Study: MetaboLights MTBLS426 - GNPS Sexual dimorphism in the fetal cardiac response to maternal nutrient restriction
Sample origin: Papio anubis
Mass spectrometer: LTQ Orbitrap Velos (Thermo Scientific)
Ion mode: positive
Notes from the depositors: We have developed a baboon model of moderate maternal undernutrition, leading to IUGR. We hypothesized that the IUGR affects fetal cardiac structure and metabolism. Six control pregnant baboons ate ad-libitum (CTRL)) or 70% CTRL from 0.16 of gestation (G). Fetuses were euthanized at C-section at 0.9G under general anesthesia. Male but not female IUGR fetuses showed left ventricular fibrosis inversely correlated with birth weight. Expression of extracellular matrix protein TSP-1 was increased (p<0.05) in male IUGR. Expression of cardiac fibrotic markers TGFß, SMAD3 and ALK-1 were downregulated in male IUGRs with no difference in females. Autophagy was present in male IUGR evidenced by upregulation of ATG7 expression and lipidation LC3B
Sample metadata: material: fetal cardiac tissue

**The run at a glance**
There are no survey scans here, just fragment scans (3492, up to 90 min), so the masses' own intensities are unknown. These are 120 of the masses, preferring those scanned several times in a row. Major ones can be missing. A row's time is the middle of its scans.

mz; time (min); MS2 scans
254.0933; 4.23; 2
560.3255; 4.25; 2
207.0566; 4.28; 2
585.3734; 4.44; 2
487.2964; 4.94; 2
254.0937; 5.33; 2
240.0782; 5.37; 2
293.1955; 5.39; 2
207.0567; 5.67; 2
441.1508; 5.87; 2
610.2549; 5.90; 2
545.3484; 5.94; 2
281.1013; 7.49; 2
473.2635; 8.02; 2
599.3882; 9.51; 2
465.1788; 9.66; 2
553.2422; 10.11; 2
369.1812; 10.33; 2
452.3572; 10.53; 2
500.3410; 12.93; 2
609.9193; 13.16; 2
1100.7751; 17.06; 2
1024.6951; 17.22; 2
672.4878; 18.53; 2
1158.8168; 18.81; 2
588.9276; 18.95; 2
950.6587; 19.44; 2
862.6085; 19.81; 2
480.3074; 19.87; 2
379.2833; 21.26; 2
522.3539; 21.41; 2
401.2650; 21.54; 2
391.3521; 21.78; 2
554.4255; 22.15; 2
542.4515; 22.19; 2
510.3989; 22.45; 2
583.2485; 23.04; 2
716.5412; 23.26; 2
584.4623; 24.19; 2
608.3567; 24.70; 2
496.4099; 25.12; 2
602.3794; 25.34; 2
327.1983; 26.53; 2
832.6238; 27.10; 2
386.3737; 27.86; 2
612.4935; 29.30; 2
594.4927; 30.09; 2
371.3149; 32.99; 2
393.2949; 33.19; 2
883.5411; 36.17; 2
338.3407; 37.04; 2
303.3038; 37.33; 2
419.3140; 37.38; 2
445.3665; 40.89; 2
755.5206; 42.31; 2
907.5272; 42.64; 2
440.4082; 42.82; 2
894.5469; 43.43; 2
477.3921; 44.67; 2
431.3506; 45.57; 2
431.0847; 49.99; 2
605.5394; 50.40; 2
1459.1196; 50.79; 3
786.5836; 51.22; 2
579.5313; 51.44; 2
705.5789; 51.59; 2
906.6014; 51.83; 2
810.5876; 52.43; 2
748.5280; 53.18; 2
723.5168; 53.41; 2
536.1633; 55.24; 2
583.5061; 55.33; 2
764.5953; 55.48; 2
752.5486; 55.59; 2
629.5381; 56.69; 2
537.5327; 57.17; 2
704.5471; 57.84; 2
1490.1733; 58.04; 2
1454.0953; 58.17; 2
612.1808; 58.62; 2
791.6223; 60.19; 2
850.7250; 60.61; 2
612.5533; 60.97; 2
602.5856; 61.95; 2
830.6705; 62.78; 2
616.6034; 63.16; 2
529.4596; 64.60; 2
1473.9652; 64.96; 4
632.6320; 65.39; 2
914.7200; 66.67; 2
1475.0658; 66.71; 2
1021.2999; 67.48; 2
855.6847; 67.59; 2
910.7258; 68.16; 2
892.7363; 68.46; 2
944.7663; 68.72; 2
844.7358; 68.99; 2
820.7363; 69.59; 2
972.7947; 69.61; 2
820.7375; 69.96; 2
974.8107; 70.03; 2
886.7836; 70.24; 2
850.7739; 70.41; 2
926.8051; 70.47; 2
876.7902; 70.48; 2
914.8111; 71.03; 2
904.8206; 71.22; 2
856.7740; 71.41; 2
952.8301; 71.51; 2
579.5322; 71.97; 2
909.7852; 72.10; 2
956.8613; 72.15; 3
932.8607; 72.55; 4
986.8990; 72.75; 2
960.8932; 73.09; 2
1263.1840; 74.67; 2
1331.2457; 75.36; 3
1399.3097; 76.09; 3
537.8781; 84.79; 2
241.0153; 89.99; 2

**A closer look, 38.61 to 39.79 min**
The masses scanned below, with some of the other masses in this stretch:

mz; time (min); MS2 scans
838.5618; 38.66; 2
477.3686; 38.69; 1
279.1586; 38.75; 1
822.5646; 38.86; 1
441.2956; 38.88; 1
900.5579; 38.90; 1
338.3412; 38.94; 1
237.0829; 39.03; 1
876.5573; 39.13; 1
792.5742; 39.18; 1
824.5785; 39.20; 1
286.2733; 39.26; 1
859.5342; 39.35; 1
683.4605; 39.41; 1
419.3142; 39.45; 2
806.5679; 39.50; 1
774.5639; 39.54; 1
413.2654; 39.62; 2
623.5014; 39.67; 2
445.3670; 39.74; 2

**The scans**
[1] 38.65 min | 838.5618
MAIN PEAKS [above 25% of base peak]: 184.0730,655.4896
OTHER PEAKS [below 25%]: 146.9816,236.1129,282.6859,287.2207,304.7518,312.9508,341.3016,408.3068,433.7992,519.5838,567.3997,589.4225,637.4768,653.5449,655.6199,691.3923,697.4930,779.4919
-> Tentatively CCCCCCCCC=CCC=CC=CC(O)CCCC(=O)OCC(COP(=O)([O-])OCC[N+](C)(C)C)OC(=O)CCCCCCCCc1oc(CCC)c(C)c1C or a related isomer (C46H80NO10P, [M+H]+).
Fragment ions:
- m/z 697.4930 C43H70O5P+
- m/z 637.4768 C34H70O8P+
- m/z 567.3997 C29H60O8P+
- m/z 184.0730 C5H15NO4P+

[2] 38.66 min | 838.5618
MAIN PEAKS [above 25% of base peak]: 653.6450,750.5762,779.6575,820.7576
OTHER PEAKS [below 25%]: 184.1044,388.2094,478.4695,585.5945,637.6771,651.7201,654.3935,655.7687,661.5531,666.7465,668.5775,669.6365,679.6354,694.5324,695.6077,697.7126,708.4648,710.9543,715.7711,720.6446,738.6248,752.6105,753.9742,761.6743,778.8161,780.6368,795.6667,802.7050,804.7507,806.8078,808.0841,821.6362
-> Best ion formula, uncertain: C46H81NO10P+. This scan alone may not settle the call. Much of the strong signal is not assigned to this ion.

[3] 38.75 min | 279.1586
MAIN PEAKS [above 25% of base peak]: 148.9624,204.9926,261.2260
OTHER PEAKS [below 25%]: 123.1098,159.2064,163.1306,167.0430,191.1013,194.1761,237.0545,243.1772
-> Best ion formula, uncertain: C16H23O4+. The call may need more than this one scan. Much of the strong signal is not assigned to this ion.

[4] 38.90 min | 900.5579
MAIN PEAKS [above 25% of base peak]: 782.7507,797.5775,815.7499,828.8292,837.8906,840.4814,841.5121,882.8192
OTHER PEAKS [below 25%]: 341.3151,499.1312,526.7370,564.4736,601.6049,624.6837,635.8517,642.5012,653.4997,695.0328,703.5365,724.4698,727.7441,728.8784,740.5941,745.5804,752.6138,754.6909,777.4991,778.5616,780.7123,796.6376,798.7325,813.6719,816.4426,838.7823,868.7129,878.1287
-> Best ion formula, uncertain: C47H83NO13P+. This ion alone may not settle the call. Much of the strong signal is not assigned to this ion.

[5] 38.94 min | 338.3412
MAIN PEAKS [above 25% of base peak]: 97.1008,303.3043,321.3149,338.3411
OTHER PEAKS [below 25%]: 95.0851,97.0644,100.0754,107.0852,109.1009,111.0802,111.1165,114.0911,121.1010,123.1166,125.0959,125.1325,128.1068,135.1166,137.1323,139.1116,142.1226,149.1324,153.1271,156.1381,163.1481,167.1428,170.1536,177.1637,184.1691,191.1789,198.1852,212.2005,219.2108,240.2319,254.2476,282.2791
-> Likely formula C22H43NO ([M+H]+, ion C22H44NO+). Class: Fatty Acyls.
Fragment ions:
- m/z 338.3411 precursor
- m/z 321.3149 C22H41O+ loss of NH3
- m/z 303.3043 C22H39+ loss of H2O + NH3
- m/z 282.2791 C18H36NO+ loss of C4H8
- m/z 254.2476 C16H32NO+ loss of C6H12
- m/z 240.2319 C15H30NO+ loss of C7H14
- m/z 212.2005 C13H26NO+
- m/z 198.1852 C12H24NO+
- m/z 184.1691 C11H22NO+
- m/z 177.1637 C13H21+
- m/z 170.1536 C10H20NO+
- m/z 167.1428 C11H19O+
- m/z 163.1481 C12H19+
- m/z 156.1381 C9H18NO+
- m/z 153.1271 C10H17O+
- m/z 149.1324 C11H17+
- m/z 142.1226 C8H16NO+
- m/z 139.1116 C9H15O+
- m/z 137.1323 C10H17+
- m/z 135.1166 C10H15+
- m/z 128.1068 C7H14NO+
- m/z 125.1325 C9H17+
- m/z 125.0959 C8H13O+
- m/z 123.1166 C9H15+
- m/z 121.1010 C9H13+
- m/z 114.0911 C6H12NO+
- m/z 111.1165 C8H15+
- m/z 111.0802 C7H11O+
- m/z 109.1009 C8H13+
- m/z 107.0852 C8H11+
- m/z 100.0754 C5H10NO+
- m/z 97.1008 C7H13+
- m/z 97.0644 C6H9O+
- m/z 95.0851 C7H11+

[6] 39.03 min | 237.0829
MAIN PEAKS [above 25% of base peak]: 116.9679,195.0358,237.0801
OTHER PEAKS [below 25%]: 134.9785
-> Reads as inorganic or metal-containing ion.

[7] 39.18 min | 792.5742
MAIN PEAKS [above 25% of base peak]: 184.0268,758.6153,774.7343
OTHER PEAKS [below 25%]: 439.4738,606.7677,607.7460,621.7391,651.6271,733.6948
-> Best ion formula, uncertain: C42H83NO10P+. Much of the strong signal is not assigned to this ion.

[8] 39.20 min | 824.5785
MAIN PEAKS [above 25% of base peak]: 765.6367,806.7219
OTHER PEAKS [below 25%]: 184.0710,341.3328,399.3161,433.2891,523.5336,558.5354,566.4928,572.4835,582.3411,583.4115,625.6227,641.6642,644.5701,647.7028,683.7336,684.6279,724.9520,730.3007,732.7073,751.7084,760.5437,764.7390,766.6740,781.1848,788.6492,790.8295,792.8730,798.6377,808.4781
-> Best ion formula, uncertain: C46H83NO9P+. Much of the strong signal is not assigned to this ion.

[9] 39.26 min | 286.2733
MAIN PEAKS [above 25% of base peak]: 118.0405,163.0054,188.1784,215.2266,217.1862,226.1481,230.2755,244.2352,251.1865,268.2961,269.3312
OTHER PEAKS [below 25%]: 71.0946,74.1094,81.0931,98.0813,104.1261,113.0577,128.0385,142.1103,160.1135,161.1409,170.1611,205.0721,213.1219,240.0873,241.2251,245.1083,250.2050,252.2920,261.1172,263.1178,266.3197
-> Best ion formula, uncertain: C17H36NO2+. Much of the strong signal is not assigned to this ion.

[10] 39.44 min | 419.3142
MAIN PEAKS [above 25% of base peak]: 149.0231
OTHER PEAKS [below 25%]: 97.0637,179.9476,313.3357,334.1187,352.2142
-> Likely formula C26H42O4 ([M+H]+, ion C26H43O4+). Class: Benzene and substituted derivatives.
Chance of each structure for C26H42O4 [M+H]+:
- Diisononyl phthalate, CC(C)CCCCCCOC(=O)c1ccccc1C(=O)OCCCCCCC(C)C 0.18
- Octyl decyl phthalate, CCCCCCCCCCOC(=O)c1ccccc1C(=O)OCCCCCCCC 0.06
- 1-O-dodecyl 2-O-(4-methylpentyl) benzene-1,2-dicarboxylate, CCCCCCCCCCCCOC(=O)c1ccccc1C(=O)OCCCC(C)C 0.05
- Dinonyl phthalate, CCCCCCCCCOC(=O)c1ccccc1C(=O)OCCCCCCCCC 0.04
- Di(2-nonyl) phthalate, CCCCCCCC(C)OC(=O)c1ccccc1C(=O)OC(C)CCCCCCC 0.03
- other 0.64
Fragment ions:
- m/z 149.0231 C8H5O3+

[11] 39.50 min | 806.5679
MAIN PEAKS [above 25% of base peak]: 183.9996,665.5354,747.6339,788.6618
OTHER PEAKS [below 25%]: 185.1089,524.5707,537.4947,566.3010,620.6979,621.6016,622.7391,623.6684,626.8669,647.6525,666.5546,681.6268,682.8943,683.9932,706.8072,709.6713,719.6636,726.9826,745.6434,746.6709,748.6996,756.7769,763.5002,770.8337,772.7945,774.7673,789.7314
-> Best ion formula, uncertain: C46H81NO8P+. Much of the strong signal is not assigned to this ion.

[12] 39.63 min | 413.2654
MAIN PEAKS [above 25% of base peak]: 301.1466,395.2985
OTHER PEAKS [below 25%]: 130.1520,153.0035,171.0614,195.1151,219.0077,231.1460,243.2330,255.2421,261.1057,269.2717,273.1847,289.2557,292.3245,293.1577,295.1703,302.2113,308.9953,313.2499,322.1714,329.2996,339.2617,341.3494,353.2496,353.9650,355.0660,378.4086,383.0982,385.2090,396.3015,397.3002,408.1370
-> Best ion formula, uncertain: C24H38NaO4+. Much of the strong signal is not assigned to this ion.

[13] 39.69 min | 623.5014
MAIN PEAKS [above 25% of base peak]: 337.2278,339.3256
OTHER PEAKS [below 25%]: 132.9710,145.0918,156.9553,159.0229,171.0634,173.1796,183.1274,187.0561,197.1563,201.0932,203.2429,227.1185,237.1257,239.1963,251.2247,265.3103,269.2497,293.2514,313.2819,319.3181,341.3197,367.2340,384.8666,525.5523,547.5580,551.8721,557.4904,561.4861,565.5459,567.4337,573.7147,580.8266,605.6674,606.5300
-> Likely formula C41H68O5 ([M+H-H2O]+, ion C41H67O4+). Class: Glycerolipids. This scan alone may not settle the call.
Fragment ions:
- m/z 339.3256 C22H43O2+

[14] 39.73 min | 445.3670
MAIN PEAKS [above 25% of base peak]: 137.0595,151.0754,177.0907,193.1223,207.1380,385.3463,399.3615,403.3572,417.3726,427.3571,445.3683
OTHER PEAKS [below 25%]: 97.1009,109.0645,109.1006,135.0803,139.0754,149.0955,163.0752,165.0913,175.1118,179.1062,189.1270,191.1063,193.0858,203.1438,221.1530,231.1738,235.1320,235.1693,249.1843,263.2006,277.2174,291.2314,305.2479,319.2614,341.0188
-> The ion is C29H49O3+. Class: Prenol lipids.
Fragment ions:
- m/z 445.3683 precursor
- m/z 427.3571 C29H47O2+ loss of H2O
- m/z 417.3726 C28H49O2+ loss of CO
- m/z 403.3572 C27H47O2+ loss of C2H2O
- m/z 399.3615 C28H47O+ loss of CH2O2
- m/z 385.3463 C27H45O+ loss of C2H4O2
- m/z 319.2614 C21H35O2+
- m/z 305.2479 C20H33O2+
- m/z 291.2314 C19H31O2+
- m/z 277.2174 C18H29O2+
- m/z 263.2006 C17H27O2+
- m/z 249.1843 C16H25O2+
- m/z 235.1693 C15H23O2+
- m/z 235.1320 C14H19O3+
- m/z 231.1738 C16H23O+
- m/z 221.1530 C14H21O2+
- m/z 207.1380 C13H19O2+
- m/z 203.1438 C14H19O+
- m/z 193.1223 C12H17O2+
- m/z 193.0858 C11H13O3+
- m/z 191.1063 C12H15O2+
- m/z 189.1270 C13H17O+
- m/z 179.1062 C11H15O2+
- m/z 177.0907 C11H13O2+
- m/z 175.1118 C12H15O+
- m/z 165.0913 C10H13O2+
- m/z 163.0752 C10H11O2+
- m/z 151.0754 C9H11O2+
- m/z 149.0955 C10H13O+
- m/z 139.0754 C8H11O2+
- m/z 137.0595 C8H9O2+
- m/z 135.0803 C9H11O+
- m/z 109.1006 C8H13+
- m/z 109.0645 C7H9O+
- m/z 97.1009 C7H13+

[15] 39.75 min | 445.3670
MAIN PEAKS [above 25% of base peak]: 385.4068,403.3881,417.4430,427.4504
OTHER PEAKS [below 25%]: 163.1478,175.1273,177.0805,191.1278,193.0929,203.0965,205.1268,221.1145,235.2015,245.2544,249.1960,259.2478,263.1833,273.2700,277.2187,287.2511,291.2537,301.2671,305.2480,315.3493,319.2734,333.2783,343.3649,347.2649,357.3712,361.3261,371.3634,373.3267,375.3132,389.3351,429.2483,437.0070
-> The ion is C29H49O3+. This scan alone may not settle the call. Much of the strong signal is not assigned to this ion.

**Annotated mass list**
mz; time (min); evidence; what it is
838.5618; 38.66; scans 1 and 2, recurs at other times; tentatively CCCCCCCCC=CCC=CC=CC(O)CCCC(=O)OCC(COP(=O)([O-])OCC[N+](C)(C)C)OC(=O)CCCCCCCCc1oc(CCC)c(C)c1C or an isomer, C46H80NO10P [M+H]+ (perhaps background, or a peak's tail)
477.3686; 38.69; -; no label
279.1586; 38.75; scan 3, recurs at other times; tentatively C16H23O4+ (the spectrum may be mixed) (perhaps background, or a peak's tail)
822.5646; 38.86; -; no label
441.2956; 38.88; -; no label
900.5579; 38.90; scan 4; tentatively C47H83NO13P+ (the spectrum may be mixed)
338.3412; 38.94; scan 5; probably C22H43NO [M+H]+
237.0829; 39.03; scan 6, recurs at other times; probably an inorganic or metal-containing ion (perhaps background, or a peak's tail)
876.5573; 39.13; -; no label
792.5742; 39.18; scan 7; tentatively C42H83NO10P+ (the spectrum may be mixed)
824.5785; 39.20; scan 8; tentatively C46H83NO9P+ (the spectrum may be mixed)
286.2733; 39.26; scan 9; tentatively C17H36NO2+ (the spectrum may be mixed)
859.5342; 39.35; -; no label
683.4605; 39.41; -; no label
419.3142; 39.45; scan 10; probably C26H42O4 [M+H]+
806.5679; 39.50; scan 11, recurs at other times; tentatively C46H81NO8P+ (the spectrum may be mixed) (perhaps background, or a peak's tail)
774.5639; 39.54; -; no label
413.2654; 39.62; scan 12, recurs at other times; tentatively C24H38NaO4+ (the spectrum may be mixed) (perhaps background, or a peak's tail)
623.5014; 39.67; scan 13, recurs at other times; probably C41H68O5 [M+H-H2O]+ (perhaps background, or a peak's tail)
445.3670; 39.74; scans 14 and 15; C29H49O3+